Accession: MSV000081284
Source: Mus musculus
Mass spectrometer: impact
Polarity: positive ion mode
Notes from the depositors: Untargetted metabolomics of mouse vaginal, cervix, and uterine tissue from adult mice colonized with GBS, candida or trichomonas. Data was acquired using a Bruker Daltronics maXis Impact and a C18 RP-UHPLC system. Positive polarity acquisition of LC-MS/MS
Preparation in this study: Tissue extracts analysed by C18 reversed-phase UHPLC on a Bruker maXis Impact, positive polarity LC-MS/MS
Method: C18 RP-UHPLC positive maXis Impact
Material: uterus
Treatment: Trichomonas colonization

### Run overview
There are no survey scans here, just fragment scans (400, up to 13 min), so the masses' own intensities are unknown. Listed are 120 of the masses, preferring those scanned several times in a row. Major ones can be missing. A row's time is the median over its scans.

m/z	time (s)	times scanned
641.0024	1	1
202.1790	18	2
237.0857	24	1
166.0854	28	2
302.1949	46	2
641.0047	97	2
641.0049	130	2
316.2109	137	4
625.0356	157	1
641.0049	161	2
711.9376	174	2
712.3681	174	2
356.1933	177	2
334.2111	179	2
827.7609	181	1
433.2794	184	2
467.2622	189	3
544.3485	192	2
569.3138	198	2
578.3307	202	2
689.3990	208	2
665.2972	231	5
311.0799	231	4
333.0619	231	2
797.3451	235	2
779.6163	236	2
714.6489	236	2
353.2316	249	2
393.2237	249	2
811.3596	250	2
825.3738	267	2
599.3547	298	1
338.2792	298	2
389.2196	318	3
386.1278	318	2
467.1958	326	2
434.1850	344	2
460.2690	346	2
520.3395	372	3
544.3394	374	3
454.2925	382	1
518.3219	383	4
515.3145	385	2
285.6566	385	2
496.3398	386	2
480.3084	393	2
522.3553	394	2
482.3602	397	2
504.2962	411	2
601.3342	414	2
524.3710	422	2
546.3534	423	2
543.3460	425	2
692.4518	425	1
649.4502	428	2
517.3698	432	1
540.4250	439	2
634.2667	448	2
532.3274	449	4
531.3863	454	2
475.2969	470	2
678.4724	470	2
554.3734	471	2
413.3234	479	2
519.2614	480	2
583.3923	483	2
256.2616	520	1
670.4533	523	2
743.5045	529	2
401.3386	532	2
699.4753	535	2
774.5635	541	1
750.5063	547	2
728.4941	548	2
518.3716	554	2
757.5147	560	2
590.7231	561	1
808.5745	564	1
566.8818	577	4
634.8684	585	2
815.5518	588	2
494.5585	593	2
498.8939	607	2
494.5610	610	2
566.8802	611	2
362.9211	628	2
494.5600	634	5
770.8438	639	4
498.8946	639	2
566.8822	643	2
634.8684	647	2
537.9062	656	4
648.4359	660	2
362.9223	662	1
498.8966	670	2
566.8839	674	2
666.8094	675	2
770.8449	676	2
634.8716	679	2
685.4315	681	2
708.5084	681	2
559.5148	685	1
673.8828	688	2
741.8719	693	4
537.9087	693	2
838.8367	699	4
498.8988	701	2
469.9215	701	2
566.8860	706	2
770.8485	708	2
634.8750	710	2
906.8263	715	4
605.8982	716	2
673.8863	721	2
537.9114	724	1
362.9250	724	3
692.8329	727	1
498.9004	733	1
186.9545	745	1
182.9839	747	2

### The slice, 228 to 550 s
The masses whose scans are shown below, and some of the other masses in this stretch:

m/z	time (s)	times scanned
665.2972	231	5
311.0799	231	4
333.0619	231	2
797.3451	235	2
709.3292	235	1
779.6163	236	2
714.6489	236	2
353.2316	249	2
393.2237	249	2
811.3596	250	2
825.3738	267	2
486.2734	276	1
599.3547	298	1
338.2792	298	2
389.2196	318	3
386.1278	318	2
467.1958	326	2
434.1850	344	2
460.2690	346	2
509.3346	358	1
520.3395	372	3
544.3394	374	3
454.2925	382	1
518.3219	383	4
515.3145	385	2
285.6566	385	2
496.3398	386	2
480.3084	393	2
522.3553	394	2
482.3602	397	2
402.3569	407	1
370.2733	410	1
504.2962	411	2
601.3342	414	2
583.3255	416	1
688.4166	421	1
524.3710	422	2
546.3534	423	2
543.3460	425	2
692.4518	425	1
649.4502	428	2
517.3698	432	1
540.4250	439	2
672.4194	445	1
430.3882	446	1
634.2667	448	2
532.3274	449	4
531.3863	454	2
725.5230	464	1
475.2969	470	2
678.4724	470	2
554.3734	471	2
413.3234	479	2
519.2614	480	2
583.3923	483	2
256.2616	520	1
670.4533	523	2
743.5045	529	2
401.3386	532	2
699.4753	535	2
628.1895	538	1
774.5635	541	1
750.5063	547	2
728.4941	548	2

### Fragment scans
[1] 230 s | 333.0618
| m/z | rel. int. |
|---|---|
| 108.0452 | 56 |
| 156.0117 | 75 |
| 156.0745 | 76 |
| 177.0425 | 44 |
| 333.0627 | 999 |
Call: Likely formula C12H14N4O4S ([M+Na]+, ion C12H14N4NaO4S+). This scan alone may not settle the call. Confidence 0.87.
Candidates for C12H14N4O4S [M+Na]+, with the chance of each:
  0.19 Sulfadimethoxine, COc1cc(NS(=O)(=O)c2ccc(N)cc2)nc(OC)n1
  0.11 Sulfadoxine, COc1ncnc(NS(=O)(=O)c2ccc(N)cc2)c1OC
  0.70 something else
Assigned peaks:
  333.0627: C12H14N4NaO4S+ precursor
  177.0425: C10H6N2Na+
  156.0117: C6H6NO2S+

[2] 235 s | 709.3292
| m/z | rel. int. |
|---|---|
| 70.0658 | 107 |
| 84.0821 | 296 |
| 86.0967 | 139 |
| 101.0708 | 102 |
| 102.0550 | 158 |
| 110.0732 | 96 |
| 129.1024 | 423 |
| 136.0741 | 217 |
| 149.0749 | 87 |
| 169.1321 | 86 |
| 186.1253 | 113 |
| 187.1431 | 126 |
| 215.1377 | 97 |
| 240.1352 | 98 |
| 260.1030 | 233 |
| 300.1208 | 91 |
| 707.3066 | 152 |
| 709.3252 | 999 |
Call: By mass alone: 129.1024 C6H13N2O+, 102.0550 C4H8NO2+, 101.0708 C4H9N2O+, 86.0967 C5H12N+, 70.0658 C4H8N+. No formula scored well. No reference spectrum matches.

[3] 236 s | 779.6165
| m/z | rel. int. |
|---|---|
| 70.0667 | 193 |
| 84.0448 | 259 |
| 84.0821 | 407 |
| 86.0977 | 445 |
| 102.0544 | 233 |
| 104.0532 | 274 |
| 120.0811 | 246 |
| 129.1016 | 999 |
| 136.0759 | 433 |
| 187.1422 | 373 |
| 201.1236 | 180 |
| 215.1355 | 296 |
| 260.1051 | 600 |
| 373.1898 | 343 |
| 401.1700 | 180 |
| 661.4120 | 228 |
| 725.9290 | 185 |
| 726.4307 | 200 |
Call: By mass alone: 136.0759 C8H10NO+, 120.0811 C8H10N+, 102.0544 C4H8NO2+, 84.0448 C4H6NO+. No formula scored well. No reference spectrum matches.

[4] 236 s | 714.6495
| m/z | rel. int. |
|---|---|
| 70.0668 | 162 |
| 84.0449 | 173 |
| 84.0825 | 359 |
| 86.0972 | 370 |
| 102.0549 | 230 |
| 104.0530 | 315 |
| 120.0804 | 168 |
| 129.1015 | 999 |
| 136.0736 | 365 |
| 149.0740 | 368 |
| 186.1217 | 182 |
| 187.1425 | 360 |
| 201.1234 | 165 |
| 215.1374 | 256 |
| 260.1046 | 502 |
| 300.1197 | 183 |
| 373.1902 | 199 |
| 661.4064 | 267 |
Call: By mass alone: 120.0804 C8H10N+, 102.0549 C4H8NO2+, 86.0972 C5H12N+, 84.0449 C4H6NO+. No formula scored well. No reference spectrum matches.

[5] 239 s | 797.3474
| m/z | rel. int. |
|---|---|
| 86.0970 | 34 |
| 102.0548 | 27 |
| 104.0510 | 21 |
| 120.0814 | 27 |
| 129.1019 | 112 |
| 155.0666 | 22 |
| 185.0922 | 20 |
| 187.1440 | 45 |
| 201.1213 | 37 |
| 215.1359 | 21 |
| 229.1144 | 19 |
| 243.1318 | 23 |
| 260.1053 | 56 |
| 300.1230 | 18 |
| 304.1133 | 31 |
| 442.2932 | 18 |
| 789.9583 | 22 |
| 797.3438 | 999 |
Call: By mass alone: 120.0814 C8H10N+, 102.0548 C4H8NO2+, 86.0970 C5H12N+. No formula scored well. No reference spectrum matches.

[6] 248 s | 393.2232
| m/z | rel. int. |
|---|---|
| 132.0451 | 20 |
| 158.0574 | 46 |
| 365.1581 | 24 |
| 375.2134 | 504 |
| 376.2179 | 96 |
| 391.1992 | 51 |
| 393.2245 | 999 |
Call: [M+Na]+ of C20H34O6; best candidate, uncertain: 6-keto-PGF1a, CCCCCC(O)C=CC1C(O)CC(O)C1CC(=O)CCCCC(=O)O. Confidence 0.55.
Candidates for C20H34O6 [M+Na]+, with the chance of each:
  0.55 6-keto-PGF1a, CCCCCC(O)C=CC1C(O)CC(O)C1CC(=O)CCCCC(=O)O
  0.06 CC1(O)CC23CC1CCC2C(C)(O)C1CC(O)C(C)(C)C1(O)C(O)C3O
  0.03 19R-Hydroxy-PGE1, CC(O)CCCC(O)C=CC1C(O)CC(=O)C1CCCCCCC(=O)O
  0.36 something else
Assigned peaks:
  393.2245: C20H34NaO6+ precursor
  375.2134: C20H32NaO5+

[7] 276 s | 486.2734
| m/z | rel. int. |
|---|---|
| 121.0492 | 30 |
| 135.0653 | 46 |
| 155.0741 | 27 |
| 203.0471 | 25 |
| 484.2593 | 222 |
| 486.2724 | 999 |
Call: Candidate ion formulas, none certain: C21H46NO7P2+, score 0.09. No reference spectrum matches.

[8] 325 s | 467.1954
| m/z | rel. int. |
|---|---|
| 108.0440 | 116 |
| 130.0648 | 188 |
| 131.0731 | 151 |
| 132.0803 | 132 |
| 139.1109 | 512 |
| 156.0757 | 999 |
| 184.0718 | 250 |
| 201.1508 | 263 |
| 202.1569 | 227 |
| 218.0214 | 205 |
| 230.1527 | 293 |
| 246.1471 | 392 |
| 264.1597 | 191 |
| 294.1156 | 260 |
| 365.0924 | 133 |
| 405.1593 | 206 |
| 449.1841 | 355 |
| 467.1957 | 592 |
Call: Mass differences fit H2O to 449.1841. Candidate ion formulas, none certain: C22H24FN8O3+, score 0.75; C21H31N4O6S+, score 0.22. The first would be C22H23FN8O3 as [M+H]+. Assuming C22H24FN8O3+: assigned ions: 449.1841 C22H22FN8O2+, 184.0718 C7H10N3O3+, 156.0757 C6H10N3O2+, 139.1109 C9H15O+, 132.0803 C9H10N+, 131.0731 C4H8FN4+, 130.0648 C9H8N+, 108.0440 C6H6NO+. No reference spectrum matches.

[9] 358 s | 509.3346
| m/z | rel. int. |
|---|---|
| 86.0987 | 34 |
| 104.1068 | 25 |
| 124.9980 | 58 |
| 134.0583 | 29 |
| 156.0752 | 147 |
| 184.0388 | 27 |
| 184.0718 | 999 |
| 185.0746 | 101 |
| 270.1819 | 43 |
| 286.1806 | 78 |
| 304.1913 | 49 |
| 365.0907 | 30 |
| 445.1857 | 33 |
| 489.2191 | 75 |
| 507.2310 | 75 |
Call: Best ion formula, uncertain: C24H50N2O7P+. Confidence 0.61.
Candidates for C24H49N2O7P [M+H]+, with the chance of each:
  0.36 CCCCCCCCCCCCCCCC(=O)NC(COP(=O)([O-])OCC[N+](C)(C)C)C(=O)O
  0.64 something else
Assigned peaks:
  270.1819: C11H29NO4P+
  184.0718: C5H15NO4P+
  124.9980: C4HN2O3+

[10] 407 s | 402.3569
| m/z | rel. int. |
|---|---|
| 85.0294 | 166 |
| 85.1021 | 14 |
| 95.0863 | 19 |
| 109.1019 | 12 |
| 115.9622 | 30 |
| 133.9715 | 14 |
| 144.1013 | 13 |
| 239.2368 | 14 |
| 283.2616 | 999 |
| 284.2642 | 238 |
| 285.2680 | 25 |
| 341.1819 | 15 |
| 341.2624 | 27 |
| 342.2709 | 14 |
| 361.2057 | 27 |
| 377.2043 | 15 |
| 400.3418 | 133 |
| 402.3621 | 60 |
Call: [M]+ of C23H48NO4; a weak lead is 2-hexadecanoyloxyethyl-bis(2-hydroxyethyl)-methylazanium, CCCCCCCCCCCCCCCC(=O)OCC[N+](C)(CCO)CCO or something close to it. This scan alone may not settle the call. Confidence 0.64.
Assigned peaks:
  283.2616: C18H35O2+

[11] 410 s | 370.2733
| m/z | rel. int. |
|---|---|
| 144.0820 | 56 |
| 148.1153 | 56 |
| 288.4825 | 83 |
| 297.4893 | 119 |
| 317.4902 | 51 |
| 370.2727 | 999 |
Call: Best ion formula, uncertain: C24H36NO2+. This scan alone may not settle the call.

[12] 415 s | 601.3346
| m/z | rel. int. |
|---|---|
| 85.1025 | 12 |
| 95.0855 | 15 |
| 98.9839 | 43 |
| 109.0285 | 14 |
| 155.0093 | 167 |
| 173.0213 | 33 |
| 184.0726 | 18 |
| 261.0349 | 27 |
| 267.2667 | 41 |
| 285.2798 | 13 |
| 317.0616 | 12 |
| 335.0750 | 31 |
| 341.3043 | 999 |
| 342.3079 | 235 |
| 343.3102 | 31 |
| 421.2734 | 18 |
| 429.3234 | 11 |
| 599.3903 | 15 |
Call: Likely the lipid LPI 18:0 (C27H53O12P, [M+H]+). Confidence 0.78.
Assigned peaks:
  341.3043: C21H41O3+
  267.2667: C18H35O+
  155.0093: C3H8O5P+
  98.9839: H4O4P+

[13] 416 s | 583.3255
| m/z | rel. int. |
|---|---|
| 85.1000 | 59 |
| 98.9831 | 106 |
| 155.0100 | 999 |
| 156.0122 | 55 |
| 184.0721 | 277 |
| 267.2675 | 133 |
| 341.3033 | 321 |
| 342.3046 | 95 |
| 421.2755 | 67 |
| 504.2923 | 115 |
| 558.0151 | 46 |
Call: Likely the lipid LPI 18:0 (C27H53O12P, [M+H-H2O]+). Confidence 0.77.
Assigned peaks:
  341.3033: C21H41O3+
  267.2675: C18H35O+
  155.0100: C3H8O5P+
  98.9831: H4O4P+
  85.1000: C6H13+

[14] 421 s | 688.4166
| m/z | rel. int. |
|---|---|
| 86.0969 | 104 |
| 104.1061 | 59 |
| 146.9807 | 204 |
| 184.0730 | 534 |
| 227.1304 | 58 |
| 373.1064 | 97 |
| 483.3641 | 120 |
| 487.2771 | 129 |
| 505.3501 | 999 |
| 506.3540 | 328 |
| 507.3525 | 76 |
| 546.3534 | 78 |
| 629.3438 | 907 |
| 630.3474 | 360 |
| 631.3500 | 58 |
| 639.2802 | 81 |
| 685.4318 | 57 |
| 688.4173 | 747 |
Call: A weak lead: PC 25:1;O2, C33H64NO10P, [M+Na]+. Confidence 0.65.
Assigned peaks:
  688.4173: C33H64NNaO10P+ precursor
  629.3438: C30H55NaO10P+
  487.2771: C23H45NaO7P+
  146.9807: C2H5NaO4P+
  104.1061: C5H14NO+
  86.0969: C5H12N+

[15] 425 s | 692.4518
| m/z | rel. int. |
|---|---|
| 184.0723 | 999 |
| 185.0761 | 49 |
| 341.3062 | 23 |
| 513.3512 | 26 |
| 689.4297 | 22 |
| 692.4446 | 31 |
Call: Best ion formula, uncertain: C35H67NO10P+.
Assigned peaks:
  692.4446: C35H67NO10P+ precursor
  184.0723: C5H15NO4P+

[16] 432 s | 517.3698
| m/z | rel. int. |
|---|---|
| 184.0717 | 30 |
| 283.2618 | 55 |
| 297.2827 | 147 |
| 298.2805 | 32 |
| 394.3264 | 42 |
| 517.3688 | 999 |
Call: Best ion formula, uncertain: C26H54NaO8+. This ion alone may not settle the call.

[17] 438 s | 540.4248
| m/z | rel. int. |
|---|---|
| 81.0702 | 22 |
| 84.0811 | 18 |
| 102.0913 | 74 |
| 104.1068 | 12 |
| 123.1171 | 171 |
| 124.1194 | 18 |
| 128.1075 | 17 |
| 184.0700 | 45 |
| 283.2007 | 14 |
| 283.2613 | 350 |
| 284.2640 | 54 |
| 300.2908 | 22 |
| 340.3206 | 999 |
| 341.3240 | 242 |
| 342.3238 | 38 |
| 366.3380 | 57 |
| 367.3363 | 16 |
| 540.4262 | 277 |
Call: Likely formula C31H57NO6 ([M+H]+, ion C31H58NO6+). Confidence 0.81. Class: Fatty Acyls.
Candidates for C31H57NO6 [M+H]+, with the chance of each:
  0.23 CCCCCCCCCCCCCCCC(=O)OCCN1C(C)(C)CC(OC(=O)CCC(=O)O)CC1(C)C (in silico)
  0.77 something else
Assigned peaks:
  540.4262: C31H58NO6+ precursor
  366.3380: C23H44NO2+
  340.3206: C21H42NO2+
  283.2613: C18H35O2+
  123.1171: C9H15+
  102.0913: C5H12NO+

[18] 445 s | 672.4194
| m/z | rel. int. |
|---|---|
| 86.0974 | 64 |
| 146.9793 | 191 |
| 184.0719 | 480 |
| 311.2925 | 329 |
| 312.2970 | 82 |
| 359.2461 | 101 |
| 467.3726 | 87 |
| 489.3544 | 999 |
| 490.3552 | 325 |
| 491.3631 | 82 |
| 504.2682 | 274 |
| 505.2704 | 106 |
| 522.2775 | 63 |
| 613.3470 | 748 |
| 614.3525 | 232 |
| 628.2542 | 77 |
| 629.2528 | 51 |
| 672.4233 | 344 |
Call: Best ion formula, uncertain: C33H64NNaO9P+. Confidence 0.60.
Assigned peaks:
  672.4233: C33H64NNaO9P+ precursor
  613.3470: C30H55NaO9P+
  522.2775: C22H46NNaO9P+
  311.2925: C20H39O2+
  146.9793: C3HNO6+•

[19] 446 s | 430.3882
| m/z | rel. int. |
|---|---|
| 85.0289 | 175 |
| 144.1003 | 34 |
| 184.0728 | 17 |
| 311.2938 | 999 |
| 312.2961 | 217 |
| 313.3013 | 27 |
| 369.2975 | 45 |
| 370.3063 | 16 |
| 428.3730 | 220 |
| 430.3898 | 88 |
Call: Best ion formula, uncertain: C25H52NO4+. Confidence 0.69.
Candidates for C25H52NO4 [M]+, with the chance of each:
  0.21 bis(2-hydroxyethyl)-methyl-(2-octadecanoyloxyethyl)azanium, CCCCCCCCCCCCCCCCCC(=O)OCC[N+](C)(CCO)CCO
  0.79 something else
Assigned peaks:
  430.3898: C25H52NO4+ precursor
  311.2938: C20H39O2+
  85.0289: C4H5O2+

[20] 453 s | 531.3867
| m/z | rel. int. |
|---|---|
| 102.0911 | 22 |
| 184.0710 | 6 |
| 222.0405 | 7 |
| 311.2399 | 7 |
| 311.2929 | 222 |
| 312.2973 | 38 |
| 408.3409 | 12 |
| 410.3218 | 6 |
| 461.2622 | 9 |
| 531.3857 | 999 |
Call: Likely formula C27H56O8 ([M+Na]+, ion C27H56NaO8+). This ion alone may not settle the call. Confidence 0.70.
Assigned peaks:
  531.3857: C27H56NaO8+ precursor
  311.2929: C20H39O2+

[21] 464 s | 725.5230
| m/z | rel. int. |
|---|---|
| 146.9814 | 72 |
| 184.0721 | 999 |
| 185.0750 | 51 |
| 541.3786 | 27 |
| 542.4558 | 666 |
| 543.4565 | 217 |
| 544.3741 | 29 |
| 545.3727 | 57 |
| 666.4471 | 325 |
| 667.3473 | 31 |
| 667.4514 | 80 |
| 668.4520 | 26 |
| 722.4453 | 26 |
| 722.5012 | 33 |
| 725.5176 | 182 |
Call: A weak lead: PC O-32:6, C40H70NO7P, [M+NH4]+. Confidence 0.52.
Assigned peaks:
  725.5176: C40H74N2O7P+ precursor
  666.4471: C37H65NO7P+
  545.3727: C28H54N2O6P+
  542.4558: C35H60NO3+
  184.0721: C5H15NO4P+

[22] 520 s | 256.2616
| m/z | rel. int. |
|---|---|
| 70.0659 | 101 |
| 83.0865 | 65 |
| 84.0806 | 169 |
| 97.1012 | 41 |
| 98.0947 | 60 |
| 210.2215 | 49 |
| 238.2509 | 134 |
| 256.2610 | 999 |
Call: Mass differences fit H2O to 238.2509. By mass alone: 97.1012 C7H13+, 84.0806 C5H10N+. No formula scored well. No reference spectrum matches.

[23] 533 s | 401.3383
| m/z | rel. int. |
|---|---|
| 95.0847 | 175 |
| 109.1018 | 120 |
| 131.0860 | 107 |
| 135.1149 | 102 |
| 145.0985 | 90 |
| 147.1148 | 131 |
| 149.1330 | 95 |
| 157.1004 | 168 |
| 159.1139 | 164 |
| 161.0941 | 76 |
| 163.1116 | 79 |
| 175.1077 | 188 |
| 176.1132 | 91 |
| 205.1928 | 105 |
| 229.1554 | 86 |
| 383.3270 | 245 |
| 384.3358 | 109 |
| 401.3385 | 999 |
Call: Ion formula C27H45O2+; adduct and structure open. This scan alone may not settle the call.

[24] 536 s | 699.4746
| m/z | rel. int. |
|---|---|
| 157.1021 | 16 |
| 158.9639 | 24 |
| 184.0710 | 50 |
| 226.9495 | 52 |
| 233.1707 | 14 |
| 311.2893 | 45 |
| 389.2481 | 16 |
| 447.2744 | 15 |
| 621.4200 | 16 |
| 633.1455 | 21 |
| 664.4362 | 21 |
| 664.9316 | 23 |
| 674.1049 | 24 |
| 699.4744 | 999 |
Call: Best ion formula, uncertain: C37H68N2O8P+. This scan alone may not settle the call.

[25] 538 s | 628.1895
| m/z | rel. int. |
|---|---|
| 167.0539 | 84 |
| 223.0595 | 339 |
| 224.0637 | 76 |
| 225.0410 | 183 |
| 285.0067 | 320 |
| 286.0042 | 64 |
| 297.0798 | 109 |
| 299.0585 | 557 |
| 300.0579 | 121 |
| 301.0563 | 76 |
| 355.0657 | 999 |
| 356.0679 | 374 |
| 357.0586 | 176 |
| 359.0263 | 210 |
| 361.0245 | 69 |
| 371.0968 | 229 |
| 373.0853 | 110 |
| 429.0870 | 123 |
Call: Reads as siloxane background ion. Confidence 0.95.

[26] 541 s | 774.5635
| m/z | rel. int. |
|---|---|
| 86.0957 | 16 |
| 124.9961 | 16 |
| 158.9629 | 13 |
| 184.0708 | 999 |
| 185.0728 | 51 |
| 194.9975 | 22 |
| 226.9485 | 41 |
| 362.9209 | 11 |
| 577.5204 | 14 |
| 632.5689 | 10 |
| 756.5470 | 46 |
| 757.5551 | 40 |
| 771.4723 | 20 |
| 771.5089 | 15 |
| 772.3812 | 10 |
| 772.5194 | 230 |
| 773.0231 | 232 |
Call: Ion formula C42H81NO9P+; adduct and structure open. This scan alone may not settle the call.

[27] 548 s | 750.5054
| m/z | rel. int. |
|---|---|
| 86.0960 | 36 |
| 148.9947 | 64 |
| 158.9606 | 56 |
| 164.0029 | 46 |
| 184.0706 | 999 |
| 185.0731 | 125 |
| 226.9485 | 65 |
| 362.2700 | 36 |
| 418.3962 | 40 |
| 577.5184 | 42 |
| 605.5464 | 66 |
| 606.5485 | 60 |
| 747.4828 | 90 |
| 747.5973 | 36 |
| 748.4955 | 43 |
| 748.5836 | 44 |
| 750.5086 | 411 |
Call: Best ion formula, uncertain: C42H73NO8P+. This scan alone may not settle the call.

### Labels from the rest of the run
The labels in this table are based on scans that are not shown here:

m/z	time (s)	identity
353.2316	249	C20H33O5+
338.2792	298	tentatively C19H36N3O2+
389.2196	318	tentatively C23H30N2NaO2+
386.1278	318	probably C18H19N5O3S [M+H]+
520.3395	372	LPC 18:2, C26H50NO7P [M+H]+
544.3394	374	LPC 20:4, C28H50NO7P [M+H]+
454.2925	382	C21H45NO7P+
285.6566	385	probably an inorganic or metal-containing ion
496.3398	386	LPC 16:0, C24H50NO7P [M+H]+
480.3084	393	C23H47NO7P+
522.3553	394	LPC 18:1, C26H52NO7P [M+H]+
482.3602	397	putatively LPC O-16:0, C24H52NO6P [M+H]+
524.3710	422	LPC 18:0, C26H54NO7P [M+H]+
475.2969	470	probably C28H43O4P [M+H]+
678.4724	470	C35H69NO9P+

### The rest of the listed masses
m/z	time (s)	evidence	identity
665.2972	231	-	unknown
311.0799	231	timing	probably [M+H]+ of the molecule that gives 333.0619 (C12H14N4O4S)
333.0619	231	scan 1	probably C12H14N4O4S [M+Na]+
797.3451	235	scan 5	unknown
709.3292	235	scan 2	unknown
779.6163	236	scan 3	unknown
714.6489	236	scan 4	unknown
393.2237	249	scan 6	tentatively 6-keto-PGF1a, C20H34O6 [M+Na]+
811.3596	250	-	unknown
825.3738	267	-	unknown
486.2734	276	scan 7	unknown
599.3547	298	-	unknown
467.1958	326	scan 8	unknown
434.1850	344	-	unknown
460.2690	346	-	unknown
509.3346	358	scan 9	tentatively C24H50N2O7P+
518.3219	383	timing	probably [M+Na]+ of the molecule that gives 496.3398 (LPC 16:0)
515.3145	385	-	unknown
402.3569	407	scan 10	tentatively 2-hexadecanoyloxyethyl-bis(2-hydroxyethyl)-methylazanium or an isomer, C23H48NO4 [M]+, usually a lab contaminant
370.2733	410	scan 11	tentatively C24H36NO2+
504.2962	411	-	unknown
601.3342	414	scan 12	likely LPI 18:0, C27H53O12P [M+H]+
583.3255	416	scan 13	likely LPI 18:0, C27H53O12P [M+H-H2O]+
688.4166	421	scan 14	tentatively PC 25:1;O2, C33H64NO10P [M+Na]+
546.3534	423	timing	probably [M+Na]+ of the molecule that gives 524.3710 (LPC 18:0)
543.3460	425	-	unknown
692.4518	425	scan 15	tentatively C35H67NO10P+
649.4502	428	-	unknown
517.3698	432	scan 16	tentatively C26H54NaO8+
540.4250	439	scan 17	probably C31H57NO6 [M+H]+
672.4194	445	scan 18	tentatively C33H64NNaO9P+
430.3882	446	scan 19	tentatively C25H52NO4+
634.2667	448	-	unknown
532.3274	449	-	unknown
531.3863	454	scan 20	probably C27H56O8 [M+Na]+
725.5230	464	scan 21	tentatively PC O-32:6, C40H70NO7P [M+NH4]+
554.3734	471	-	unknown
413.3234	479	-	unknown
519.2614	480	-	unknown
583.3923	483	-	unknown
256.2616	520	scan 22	unknown
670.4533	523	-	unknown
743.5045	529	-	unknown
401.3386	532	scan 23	probably C27H45O2+
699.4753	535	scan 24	tentatively C37H68N2O8P+
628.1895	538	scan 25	probably a siloxane background ion
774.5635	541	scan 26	probably C42H81NO9P+
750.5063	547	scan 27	tentatively C42H73NO8P+
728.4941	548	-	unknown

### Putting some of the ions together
- At 231 s, 2 masses probably come from one molecule, C12H14N4O4S: 333.0619 [M+Na]+ and 311.0799 [M+H]+.
- At 386 s, 2 masses probably come from one molecule, LPC 16:0 (C24H50NO7P): 496.3398 [M+H]+ and 518.3219 [M+Na]+.
- At 422 s, 2 masses probably come from one molecule, LPC 18:0 (C26H54NO7P): 524.3710 [M+H]+ and 546.3534 [M+Na]+.